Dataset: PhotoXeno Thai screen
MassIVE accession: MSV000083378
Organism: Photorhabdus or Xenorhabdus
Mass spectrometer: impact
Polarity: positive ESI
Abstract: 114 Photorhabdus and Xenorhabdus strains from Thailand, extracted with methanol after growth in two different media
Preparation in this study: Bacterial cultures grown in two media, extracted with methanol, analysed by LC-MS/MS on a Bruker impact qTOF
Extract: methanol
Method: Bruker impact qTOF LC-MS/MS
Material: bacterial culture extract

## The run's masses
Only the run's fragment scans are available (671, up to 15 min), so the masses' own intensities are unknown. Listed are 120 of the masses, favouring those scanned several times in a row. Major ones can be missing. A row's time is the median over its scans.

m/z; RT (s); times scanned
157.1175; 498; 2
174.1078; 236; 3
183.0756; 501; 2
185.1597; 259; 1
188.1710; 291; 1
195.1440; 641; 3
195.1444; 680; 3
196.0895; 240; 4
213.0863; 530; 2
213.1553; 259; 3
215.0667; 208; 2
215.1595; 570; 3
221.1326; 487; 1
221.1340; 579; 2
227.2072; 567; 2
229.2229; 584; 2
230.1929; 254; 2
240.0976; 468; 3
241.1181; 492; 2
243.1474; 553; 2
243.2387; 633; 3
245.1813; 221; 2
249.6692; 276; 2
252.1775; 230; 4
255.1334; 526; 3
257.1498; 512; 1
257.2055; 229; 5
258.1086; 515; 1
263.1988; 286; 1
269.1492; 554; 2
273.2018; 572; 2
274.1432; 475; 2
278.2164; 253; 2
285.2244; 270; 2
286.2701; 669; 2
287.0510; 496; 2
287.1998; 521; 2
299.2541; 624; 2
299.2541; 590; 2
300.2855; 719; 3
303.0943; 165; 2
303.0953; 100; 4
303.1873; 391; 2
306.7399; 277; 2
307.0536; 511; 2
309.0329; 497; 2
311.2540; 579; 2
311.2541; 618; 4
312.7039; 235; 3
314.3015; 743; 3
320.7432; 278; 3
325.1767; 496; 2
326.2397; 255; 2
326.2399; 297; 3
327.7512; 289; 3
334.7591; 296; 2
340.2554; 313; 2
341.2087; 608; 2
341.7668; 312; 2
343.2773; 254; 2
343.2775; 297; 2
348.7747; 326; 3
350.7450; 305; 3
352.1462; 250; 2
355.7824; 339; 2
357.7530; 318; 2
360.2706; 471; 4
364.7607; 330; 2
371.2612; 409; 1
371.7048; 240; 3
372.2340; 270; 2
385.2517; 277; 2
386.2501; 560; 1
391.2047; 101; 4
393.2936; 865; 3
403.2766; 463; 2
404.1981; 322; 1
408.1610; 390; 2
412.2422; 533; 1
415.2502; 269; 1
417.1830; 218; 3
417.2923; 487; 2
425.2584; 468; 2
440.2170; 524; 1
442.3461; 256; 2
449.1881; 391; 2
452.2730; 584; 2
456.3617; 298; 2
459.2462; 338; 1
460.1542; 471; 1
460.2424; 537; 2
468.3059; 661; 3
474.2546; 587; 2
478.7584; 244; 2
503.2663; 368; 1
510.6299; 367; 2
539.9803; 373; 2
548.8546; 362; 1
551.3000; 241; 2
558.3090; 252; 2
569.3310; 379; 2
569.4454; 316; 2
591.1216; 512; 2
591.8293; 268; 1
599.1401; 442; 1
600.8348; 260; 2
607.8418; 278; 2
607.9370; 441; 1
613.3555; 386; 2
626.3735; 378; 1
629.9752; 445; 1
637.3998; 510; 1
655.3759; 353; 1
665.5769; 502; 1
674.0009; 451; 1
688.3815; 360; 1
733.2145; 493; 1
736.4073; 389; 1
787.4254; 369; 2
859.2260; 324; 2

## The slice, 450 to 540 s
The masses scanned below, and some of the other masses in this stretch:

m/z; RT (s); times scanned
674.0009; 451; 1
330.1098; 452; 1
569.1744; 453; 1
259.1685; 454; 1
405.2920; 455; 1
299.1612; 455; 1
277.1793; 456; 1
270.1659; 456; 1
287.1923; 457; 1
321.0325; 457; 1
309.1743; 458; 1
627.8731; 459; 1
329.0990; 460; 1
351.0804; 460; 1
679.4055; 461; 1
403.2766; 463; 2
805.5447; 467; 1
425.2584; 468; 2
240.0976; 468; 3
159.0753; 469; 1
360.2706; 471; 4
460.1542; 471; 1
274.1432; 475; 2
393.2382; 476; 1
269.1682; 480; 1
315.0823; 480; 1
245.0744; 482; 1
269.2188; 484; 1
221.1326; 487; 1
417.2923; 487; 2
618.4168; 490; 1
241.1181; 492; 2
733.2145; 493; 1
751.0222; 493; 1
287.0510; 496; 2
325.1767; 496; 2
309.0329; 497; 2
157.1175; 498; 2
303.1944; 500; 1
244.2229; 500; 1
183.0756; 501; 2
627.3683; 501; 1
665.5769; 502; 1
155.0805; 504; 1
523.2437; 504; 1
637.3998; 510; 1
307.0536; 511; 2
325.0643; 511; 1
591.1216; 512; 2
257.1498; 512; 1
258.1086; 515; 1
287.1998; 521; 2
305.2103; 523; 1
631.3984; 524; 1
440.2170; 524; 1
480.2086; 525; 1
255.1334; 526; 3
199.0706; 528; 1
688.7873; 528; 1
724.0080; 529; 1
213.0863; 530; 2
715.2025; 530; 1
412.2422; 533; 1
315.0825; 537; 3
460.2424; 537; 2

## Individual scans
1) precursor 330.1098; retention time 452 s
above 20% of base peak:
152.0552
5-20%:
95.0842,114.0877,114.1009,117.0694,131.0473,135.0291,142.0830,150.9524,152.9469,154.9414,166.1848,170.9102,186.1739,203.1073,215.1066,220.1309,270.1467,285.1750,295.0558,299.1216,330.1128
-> Composition C16H21NNaO3S+; not identified further. Another ion of the same compound would help confirm this. Much of the strong signal is not assigned to this ion.

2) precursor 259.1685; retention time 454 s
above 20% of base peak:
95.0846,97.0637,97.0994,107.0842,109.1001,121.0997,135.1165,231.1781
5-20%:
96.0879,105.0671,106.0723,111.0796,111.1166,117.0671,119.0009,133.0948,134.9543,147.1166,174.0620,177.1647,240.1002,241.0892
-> Tentative composition C17H23O2+. A better scan would help confirm this.
Chance of each structure for C17H22O2 [M+H]+:
- 3,7-dimethylocta-1,6-dien-3-yl benzoate, C=CC(C)(CCC=C(C)C)OC(=O)c1ccccc1, p=21%
- not listed, p=79%
Peaks:
- 95.0846: C7H11+ (loss of C10H12O2)
- 97.0637: C6H9O+ (loss of C11H14O)
- 97.0994: C7H13+ (loss of C10H10O2)
- 107.0842: C8H11+ (loss of C9H12O2)
- 109.1001: C8H13+ (loss of C9H10O2)
- 111.0796: C7H11O+ (loss of C10H12O)
- 111.1166: C8H15+ (loss of C9H8O2)
- 121.0997: C9H13+ (loss of C8H10O2)
- 135.1165: C10H15+ (loss of C7H8O2)
- 147.1166: C11H15+ (loss of C6H8O2)
- 177.1647: C13H21+ (loss of C4H2O2)

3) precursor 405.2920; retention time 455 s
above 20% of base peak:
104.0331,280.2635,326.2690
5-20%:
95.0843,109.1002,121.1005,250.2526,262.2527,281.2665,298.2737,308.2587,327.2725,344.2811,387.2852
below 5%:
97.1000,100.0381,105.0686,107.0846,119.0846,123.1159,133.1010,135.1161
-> Likely formula C20H40N2O6 ([M+H]+, ion C20H41N2O6+).
Peaks:
- 95.0843: C7H11+
- 100.0381: C4H6NO2+
- 104.0331: C3H6NO3+
- 109.1002: C8H13+
- 119.0846: C9H11+
- 121.1005: C9H13+
- 133.1010: C10H13+
- 250.2526: C17H32N+ (loss of C3H9NO6)
- 262.2527: C18H32N+
- 280.2635: C18H34NO+ (loss of C2H7NO5)
- 298.2737: C18H36NO2+ (loss of C2H5NO4)
- 308.2587: C19H34NO2+
- 326.2690: C19H36NO3+ (loss of CH5NO3)
- 344.2811: C19H38NO4+ (loss of CH3NO2)
- 387.2852: C20H39N2O5+ (loss of H2O)

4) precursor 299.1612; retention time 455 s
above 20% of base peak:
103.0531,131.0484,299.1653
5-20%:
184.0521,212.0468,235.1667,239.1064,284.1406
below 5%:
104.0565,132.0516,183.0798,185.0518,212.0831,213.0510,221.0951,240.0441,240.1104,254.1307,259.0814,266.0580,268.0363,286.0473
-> Reads as calcium adduct ion (CaC13H27N2O3+).

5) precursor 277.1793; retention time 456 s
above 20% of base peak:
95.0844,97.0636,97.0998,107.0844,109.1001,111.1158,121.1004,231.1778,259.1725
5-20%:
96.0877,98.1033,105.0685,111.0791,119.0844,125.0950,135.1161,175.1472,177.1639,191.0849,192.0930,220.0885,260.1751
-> Small ions: 111.1158 C8H15+, 97.0998 C7H13+.

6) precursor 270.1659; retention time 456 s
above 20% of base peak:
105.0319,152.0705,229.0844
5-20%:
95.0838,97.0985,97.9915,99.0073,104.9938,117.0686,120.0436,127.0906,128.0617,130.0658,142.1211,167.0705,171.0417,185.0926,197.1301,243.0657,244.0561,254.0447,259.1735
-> Candidate ion formulas, none certain: C14H24NO4+ 0.13.

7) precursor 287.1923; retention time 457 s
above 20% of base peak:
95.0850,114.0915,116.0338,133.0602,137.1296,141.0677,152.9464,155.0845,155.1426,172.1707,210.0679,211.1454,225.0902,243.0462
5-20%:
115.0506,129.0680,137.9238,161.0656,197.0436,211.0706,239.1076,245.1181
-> Tentative composition C14H27N2O4+. A better scan would help confirm this.
Chance of each structure for C14H26N2O4 [M+H]+:
- Asn-C10:0, CCCCCCCCCC(=O)NC(CC(N)=O)C(=O)O (in silico), p=7%
- not listed, p=93%
Peaks:
- 95.0850: C7H11+ (loss of C7H16N2O4)
- 114.0915: C6H12NO+ (loss of C8H15NO3)
- 115.0506: C4H7N2O2+ (loss of C10H20O2)
- 116.0338: C4H6NO3+ (loss of C10H21NO)
- 129.0680: C10H9+
- 133.0602: C4H9N2O3+ (loss of C10H18O)
- 141.0677: C11H9+
- 155.0845: C12H11+
- 155.1426: C10H19O+ (loss of C4H8N2O3)
- 211.1454: C11H19N2O2+ (loss of C3H8O2)

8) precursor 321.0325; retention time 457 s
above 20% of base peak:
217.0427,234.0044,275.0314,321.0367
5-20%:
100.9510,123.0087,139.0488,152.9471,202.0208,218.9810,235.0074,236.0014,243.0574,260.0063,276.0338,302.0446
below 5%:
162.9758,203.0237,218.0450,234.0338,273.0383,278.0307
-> Likely formula C14H12N2O3S2 ([M+H]+, ion C14H13N2O3S2+).
Chance of each structure for C14H12N2O3S2 [M+H]+:
- COc1ccccc1-c1nc(C2=NC(C(=O)O)CS2)cs1 (in silico), p=13%
- not listed, p=87%
Peaks:
- 100.9510: C3HS2+
- 139.0488: C6H7N2O2+ (loss of C8H6OS2)
- 234.0044: C11H8NOS2+ (loss of C3H5NO2)
- 243.0574: C13H11N2OS+ (loss of CH2O2S)
- 275.0314: C13H11N2OS2+ (loss of CH2O2)
- 278.0307: C13H12NO2S2+ (loss of HNCO)
- 321.0367: C14H13N2O3S2+ precursor

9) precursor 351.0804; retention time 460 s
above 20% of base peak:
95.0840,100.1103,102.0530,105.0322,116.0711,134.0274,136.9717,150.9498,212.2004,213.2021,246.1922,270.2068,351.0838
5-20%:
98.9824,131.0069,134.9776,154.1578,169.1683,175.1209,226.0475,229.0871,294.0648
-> Composition C18H16NaO6+; not identified further. Another ion of the same compound would help confirm this. Much of the strong signal is not assigned to this ion.

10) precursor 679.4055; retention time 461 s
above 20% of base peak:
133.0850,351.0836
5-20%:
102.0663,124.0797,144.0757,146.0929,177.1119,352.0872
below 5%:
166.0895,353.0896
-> Tentative composition C30H63O16+. A better scan would help confirm this.

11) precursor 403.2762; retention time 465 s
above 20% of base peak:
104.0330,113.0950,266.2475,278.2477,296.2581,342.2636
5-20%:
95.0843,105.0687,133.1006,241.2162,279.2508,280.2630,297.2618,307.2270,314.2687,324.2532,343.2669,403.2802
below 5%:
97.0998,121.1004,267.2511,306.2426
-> Candidate ion formulas, none certain: C20H39N2O6+ 0.15. Small ions: 104.0330 C3H6NO3+.

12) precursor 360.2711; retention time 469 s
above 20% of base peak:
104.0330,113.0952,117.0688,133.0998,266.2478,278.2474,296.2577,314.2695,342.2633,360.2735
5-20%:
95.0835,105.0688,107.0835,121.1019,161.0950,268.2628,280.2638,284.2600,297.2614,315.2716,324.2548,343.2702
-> Likely formula C19H37NO5 ([M+H]+, ion C19H38NO5+).
Chance of each structure for C19H37NO5 [M+H]+:
- 2-amino-3-hydroxy-2-(hydroxymethyl)-12-oxooctadecanoic acid, CCCCCCC(=O)CCCCCCCCC(O)C(N)(CO)C(=O)O, p=43%
- CCCCCCCCCCCC=CCC(O)C(O)C(N)(CO)C(=O)O (in silico), p=3%
- not listed, p=54%
Peaks:
- 95.0835: C7H11+
- 104.0330: C3H6NO3+
- 105.0688: C8H9+
- 107.0835: C8H11+
- 113.0952: C7H13O+
- 117.0688: C9H9+
- 121.1019: C9H13+
- 133.0998: C10H13+
- 161.0950: C11H13O+
- 266.2478: C17H32NO+ (loss of C2H6O4)
- 268.2628: C17H34NO+ (loss of C2H4O4)
- 278.2474: C18H32NO+
- 280.2638: C18H34NO+ (loss of CH4O4)
- 284.2600: C17H34NO2+ (loss of C2H4O3)
- 296.2577: C18H34NO2+ (loss of CH2O2 + H2O)
- 314.2695: C18H36NO3+ (loss of CH2O2)
- 324.2548: C19H34NO3+ (loss of 2 H2O)
- 342.2633: C19H36NO4+ (loss of H2O)
- 360.2735: C19H38NO5+ precursor

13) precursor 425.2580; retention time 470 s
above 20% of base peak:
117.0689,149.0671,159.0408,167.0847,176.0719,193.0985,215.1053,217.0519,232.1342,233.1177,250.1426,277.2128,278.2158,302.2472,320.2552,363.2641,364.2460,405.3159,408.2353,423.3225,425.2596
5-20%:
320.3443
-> Candidate ion formulas, none certain: C22H37N2O6+ 0.18. Precursor loses NH3 to 408.2353.

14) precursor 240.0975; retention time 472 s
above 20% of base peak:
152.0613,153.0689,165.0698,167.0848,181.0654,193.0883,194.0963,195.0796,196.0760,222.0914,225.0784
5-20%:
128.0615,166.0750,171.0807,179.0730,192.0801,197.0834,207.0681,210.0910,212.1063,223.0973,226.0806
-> Tentative composition C15H14NO2+.
Peaks:
- 153.0689: C12H9+ (loss of C3H5NO2)
- 165.0698: C13H9+ (loss of C2H5NO2)
- 167.0848: C13H11+ (loss of C2H3NO2)
- 171.0807: C12H11O+ (loss of C3H3NO)
- 181.0654: C13H9O+ (loss of C2H5NO)
- 192.0801: C14H10N+ (loss of CH4O2)
- 194.0963: C14H12N+ (loss of CH2O2)
- 195.0796: C14H11O+ (loss of CH3NO)
- 196.0760: C13H10NO+ (loss of C2H4O)
- 210.0910: C14H12NO+ (loss of CH2O)
- 212.1063: C14H14NO+ (loss of CO)
- 222.0914: C15H12NO+ (loss of H2O)

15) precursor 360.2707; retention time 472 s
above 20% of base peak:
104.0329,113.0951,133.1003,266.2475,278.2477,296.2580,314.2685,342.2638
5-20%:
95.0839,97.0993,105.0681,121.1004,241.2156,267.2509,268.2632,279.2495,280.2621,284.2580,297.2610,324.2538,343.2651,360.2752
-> Likely formula C19H37NO5 ([M+H]+, ion C19H38NO5+).
Chance of each structure for C19H37NO5 [M+H]+:
- 2-amino-3-hydroxy-2-(hydroxymethyl)-12-oxooctadecanoic acid, CCCCCCC(=O)CCCCCCCCC(O)C(N)(CO)C(=O)O, p=43%
- CCCCCCCCCCCC=CCC(O)C(O)C(N)(CO)C(=O)O (in silico), p=3%
- not listed, p=54%
Peaks:
- 95.0839: C7H11+
- 97.0993: C7H13+
- 104.0329: C3H6NO3+
- 105.0681: C8H9+
- 113.0951: C7H13O+
- 121.1004: C9H13+
- 133.1003: C10H13+
- 241.2156: C15H29O2+ (loss of C4H9NO3)
- 266.2475: C17H32NO+ (loss of C2H6O4)
- 268.2632: C17H34NO+ (loss of C2H4O4)
- 278.2477: C18H32NO+
- 280.2621: C18H34NO+ (loss of CH4O4)
- 284.2580: C17H34NO2+ (loss of C2H4O3)
- 296.2580: C18H34NO2+ (loss of CH2O2 + H2O)
- 314.2685: C18H36NO3+ (loss of CH2O2)
- 324.2538: C19H34NO3+ (loss of 2 H2O)
- 342.2638: C19H36NO4+ (loss of H2O)
- 360.2752: C19H38NO5+ precursor

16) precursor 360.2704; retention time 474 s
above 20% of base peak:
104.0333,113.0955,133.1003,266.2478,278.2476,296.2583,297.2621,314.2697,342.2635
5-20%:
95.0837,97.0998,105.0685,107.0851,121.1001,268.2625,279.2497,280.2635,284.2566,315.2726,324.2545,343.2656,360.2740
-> Likely formula C19H37NO5 ([M+H]+, ion C19H38NO5+).
Chance of each structure for C19H37NO5 [M+H]+:
- 2-amino-3-hydroxy-2-(hydroxymethyl)-12-oxooctadecanoic acid, CCCCCCC(=O)CCCCCCCCC(O)C(N)(CO)C(=O)O, p=43%
- CCCCCCCCCCCC=CCC(O)C(O)C(N)(CO)C(=O)O (in silico), p=3%
- not listed, p=54%
Peaks:
- 95.0837: C7H11+
- 97.0998: C7H13+
- 104.0333: C3H6NO3+
- 105.0685: C8H9+
- 107.0851: C8H11+
- 113.0955: C7H13O+
- 121.1001: C9H13+
- 133.1003: C10H13+
- 266.2478: C17H32NO+ (loss of C2H6O4)
- 268.2625: C17H34NO+ (loss of C2H4O4)
- 278.2476: C18H32NO+
- 280.2635: C18H34NO+ (loss of CH4O4)
- 284.2566: C17H34NO2+ (loss of C2H4O3)
- 296.2583: C18H34NO2+ (loss of CH2O2 + H2O)
- 314.2697: C18H36NO3+ (loss of CH2O2)
- 324.2545: C19H34NO3+ (loss of 2 H2O)
- 342.2635: C19H36NO4+ (loss of H2O)
- 360.2740: C19H38NO5+ precursor

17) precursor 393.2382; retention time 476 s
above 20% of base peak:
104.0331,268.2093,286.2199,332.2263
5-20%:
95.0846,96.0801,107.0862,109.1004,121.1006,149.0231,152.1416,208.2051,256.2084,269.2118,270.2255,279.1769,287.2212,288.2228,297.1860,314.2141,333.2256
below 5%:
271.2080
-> Small ions: 107.0862 C8H11+, 104.0331 C3H6NO3+.

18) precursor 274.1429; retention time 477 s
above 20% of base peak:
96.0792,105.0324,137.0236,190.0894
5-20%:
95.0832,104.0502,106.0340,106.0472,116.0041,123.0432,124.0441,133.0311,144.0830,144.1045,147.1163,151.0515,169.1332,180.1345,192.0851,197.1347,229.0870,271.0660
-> Likely formula C16H19NO3 ([M+H]+, ion C16H20NO3+).
Chance of each structure for C16H16O3 [M+NH4]+:
- ethyl 2-hydroxy-2,2-diphenylacetate, CCOC(=O)C(O)(c1ccccc1)c1ccccc1, p=14%
- not listed, p=86%
Peaks:
- 95.0832: C7H11+ (loss of C9H9NO3)
- 96.0792: C6H10N+ (loss of C10H10O3)
- 104.0502: C7H6N+ (loss of C9H14O3)
- 105.0324: C7H5O+ (loss of C9H15NO2)
- 123.0432: C7H7O2+ (loss of C9H13NO)
- 137.0236: C7H5O3+ (loss of C9H15N)
- 147.1163: C11H15+ (loss of C5H5NO3)
- 229.0870: C14H13O3+ (loss of C2H7N)

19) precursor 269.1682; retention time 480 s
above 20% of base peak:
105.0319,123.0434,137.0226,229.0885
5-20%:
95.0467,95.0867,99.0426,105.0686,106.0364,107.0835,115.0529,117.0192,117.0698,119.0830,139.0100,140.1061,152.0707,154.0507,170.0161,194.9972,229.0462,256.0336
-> Small ions: 95.0867 C7H11+.

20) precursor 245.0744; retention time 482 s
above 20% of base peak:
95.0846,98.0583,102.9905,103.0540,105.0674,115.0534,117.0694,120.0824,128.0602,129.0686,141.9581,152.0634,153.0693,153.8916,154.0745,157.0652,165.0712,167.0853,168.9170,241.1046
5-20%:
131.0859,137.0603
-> Candidate ion formulas, none certain: C10H11F2N2O3+ 0.14.

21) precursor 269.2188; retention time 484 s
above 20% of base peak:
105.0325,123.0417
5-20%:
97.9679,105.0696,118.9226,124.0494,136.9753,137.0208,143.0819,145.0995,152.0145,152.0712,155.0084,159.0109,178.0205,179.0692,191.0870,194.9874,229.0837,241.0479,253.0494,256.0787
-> Candidate ion formulas, none certain: C15H29N2O2+ 0.13.

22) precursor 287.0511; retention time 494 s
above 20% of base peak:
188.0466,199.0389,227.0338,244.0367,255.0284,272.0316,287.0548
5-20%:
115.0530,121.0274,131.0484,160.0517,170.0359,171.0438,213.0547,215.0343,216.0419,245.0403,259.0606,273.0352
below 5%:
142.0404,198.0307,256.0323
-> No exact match. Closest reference: a known compound, COc1cc(O)cc2oc3cc(O)ccc3c(=O)c12 ([M+H]+ 259.0601), shifted by +27.9949 (+CO). Likely C15H10O6, observed as [M+H]+. The scaffold is a hypothesis.
Peaks:
- 115.0530: C9H7+ (loss of C6H4O6)
- 121.0274: C7H5O2+ (loss of C8H6O4)
- 131.0484: C9H7O+ (loss of C6H4O5)
- 171.0438: C11H7O2+ (loss of C4H4O4)
- 199.0389: C12H7O3+ (loss of C3H4O3)
- 213.0547: C13H9O3+ (loss of C2H2O3)
- 215.0343: C12H7O4+ (loss of C3H4O2)
- 227.0338: C13H7O4+ (loss of C2H4O2)
- 259.0606: C14H11O5+ (loss of CO)
- 287.0548: C15H11O6+ precursor

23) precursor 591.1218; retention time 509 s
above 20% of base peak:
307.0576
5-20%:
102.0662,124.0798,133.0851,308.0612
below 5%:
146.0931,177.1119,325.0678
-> Composition C32H24NaO10+; not identified further.

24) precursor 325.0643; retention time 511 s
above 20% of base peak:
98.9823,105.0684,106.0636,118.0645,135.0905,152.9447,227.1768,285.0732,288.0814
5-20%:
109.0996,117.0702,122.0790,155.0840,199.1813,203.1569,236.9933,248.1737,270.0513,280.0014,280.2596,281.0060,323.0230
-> Small ions: 122.0790 C4H12NO3+.

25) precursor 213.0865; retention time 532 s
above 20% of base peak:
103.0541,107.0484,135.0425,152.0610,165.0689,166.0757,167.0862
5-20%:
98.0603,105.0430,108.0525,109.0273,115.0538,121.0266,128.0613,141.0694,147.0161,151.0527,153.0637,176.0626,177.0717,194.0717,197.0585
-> Composition C14H13O2+; not identified further.
Peaks:
- 103.0541: C8H7+ (loss of C6H6O2)
- 107.0484: C7H7O+ (loss of C7H6O)
- 109.0273: C6H5O2+ (loss of C8H8)
- 115.0538: C9H7+ (loss of C5H6O2)
- 121.0266: C7H5O2+ (loss of C7H8)
- 135.0425: C8H7O2+ (loss of C6H6)
- 141.0694: C11H9+ (loss of C3H4O2)
- 151.0527: C12H7+ (loss of C2H6O2)
- 165.0689: C13H9+ (loss of CH4O2)
- 167.0862: C13H11+ (loss of CH2O2)
- 197.0585: C13H9O2+ (loss of CH4)

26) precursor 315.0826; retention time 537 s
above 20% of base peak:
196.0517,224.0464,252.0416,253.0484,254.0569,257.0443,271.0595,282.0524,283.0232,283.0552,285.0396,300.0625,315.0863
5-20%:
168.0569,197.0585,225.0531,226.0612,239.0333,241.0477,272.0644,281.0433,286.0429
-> Likely formula C17H14O6 ([M+H]+, ion C17H15O6+).
Peaks:
- 197.0585: C13H9O2+ (loss of C4H6O4)
- 225.0531: C14H9O3+ (loss of C3H6O3)
- 241.0477: C14H9O4+ (loss of C3H6O2)
- 253.0484: C15H9O4+ (loss of C2H6O2)
- 257.0443: C14H9O5+ (loss of C3H6O)
- 271.0595: C15H11O5+ (loss of C2H4O)
- 281.0433: C16H9O5+
- 285.0396: C15H9O6+ (loss of C2H6)
- 315.0863: C17H15O6+ precursor

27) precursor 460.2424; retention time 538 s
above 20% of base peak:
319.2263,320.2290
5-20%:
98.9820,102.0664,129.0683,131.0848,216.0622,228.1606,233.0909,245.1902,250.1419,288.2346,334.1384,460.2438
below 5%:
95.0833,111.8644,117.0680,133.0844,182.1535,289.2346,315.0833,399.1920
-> LPE 17:4, C22H38NO7P, [M+H]+; lysophosphatidylethanolamine by its class-specific fragments.
Peaks:
- 95.0833: C7H11+
- 98.9820: H4O4P+
- 117.0680: C9H9+
- 129.0683: C10H9+
- 131.0848: C10H11+
- 133.0844: C6H13O3+
- 182.1535: C11H20NO+
- 228.1606: C12H22NO3+
- 233.0909: C10H18O4P+
- 245.1902: C17H25O+
- 250.1419: C14H20NO3+
- 319.2263: C20H31O3+ (loss of C2H8NO4P)
- 334.1384: C14H25NO6P+ (loss of C8H14O)
- 399.1920: C20H32O6P+ (loss of C2H7NO)
- 460.2438: C22H39NO7P+ precursor

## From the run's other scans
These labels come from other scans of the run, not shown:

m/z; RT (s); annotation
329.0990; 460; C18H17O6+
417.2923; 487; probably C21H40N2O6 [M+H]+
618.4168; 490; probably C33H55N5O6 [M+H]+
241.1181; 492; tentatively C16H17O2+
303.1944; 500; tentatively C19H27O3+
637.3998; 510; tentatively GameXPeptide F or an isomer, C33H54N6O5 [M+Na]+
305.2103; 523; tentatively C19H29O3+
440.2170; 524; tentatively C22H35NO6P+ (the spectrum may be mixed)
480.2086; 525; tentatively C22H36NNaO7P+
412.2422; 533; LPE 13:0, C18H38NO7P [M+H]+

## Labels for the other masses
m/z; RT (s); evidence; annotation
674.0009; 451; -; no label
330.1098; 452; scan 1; probably C16H21NNaO3S+ (the spectrum may be mixed)
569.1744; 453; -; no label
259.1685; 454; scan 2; tentatively C17H23O2+
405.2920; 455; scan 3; probably C20H40N2O6 [M+H]+
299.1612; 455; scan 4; probably a calcium adduct ion
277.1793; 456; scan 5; no label
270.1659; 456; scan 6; no label
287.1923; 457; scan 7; tentatively C14H27N2O4+
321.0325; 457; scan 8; probably C14H12N2O3S2 [M+H]+
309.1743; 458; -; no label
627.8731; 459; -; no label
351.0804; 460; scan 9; probably C18H16NaO6+ (the spectrum may be mixed)
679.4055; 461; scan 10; tentatively C30H63O16+
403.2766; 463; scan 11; no label
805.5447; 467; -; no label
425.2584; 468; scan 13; no label
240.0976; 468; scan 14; tentatively C15H14NO2+
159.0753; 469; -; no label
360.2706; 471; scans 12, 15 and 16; probably C19H37NO5 [M+H]+
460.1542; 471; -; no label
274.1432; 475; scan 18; probably C16H19NO3 [M+H]+
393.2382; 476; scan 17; no label
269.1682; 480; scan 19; no label
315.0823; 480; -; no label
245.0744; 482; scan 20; no label
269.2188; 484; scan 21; no label
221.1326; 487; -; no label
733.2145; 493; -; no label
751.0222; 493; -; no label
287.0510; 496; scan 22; probably C15H10O6 [M+H]+
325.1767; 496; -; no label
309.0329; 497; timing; probably [M+Na]+ of the molecule that gives 287.0510 (C15H10O6)
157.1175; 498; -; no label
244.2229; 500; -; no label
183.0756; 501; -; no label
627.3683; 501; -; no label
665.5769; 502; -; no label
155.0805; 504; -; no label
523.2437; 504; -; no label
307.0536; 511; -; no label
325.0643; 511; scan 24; no label
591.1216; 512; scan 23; C32H24NaO10+
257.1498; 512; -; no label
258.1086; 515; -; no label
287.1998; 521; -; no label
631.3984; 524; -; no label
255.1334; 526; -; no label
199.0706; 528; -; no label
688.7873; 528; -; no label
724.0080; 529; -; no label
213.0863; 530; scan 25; C14H13O2+
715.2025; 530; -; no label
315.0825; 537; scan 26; probably C17H14O6 [M+H]+
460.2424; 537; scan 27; LPE 17:4, C22H38NO7P [M+H]+

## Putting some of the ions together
- At 496 s, 2 masses probably come from one molecule, C15H10O6: 287.0510 [M+H]+ and 309.0329 [M+Na]+.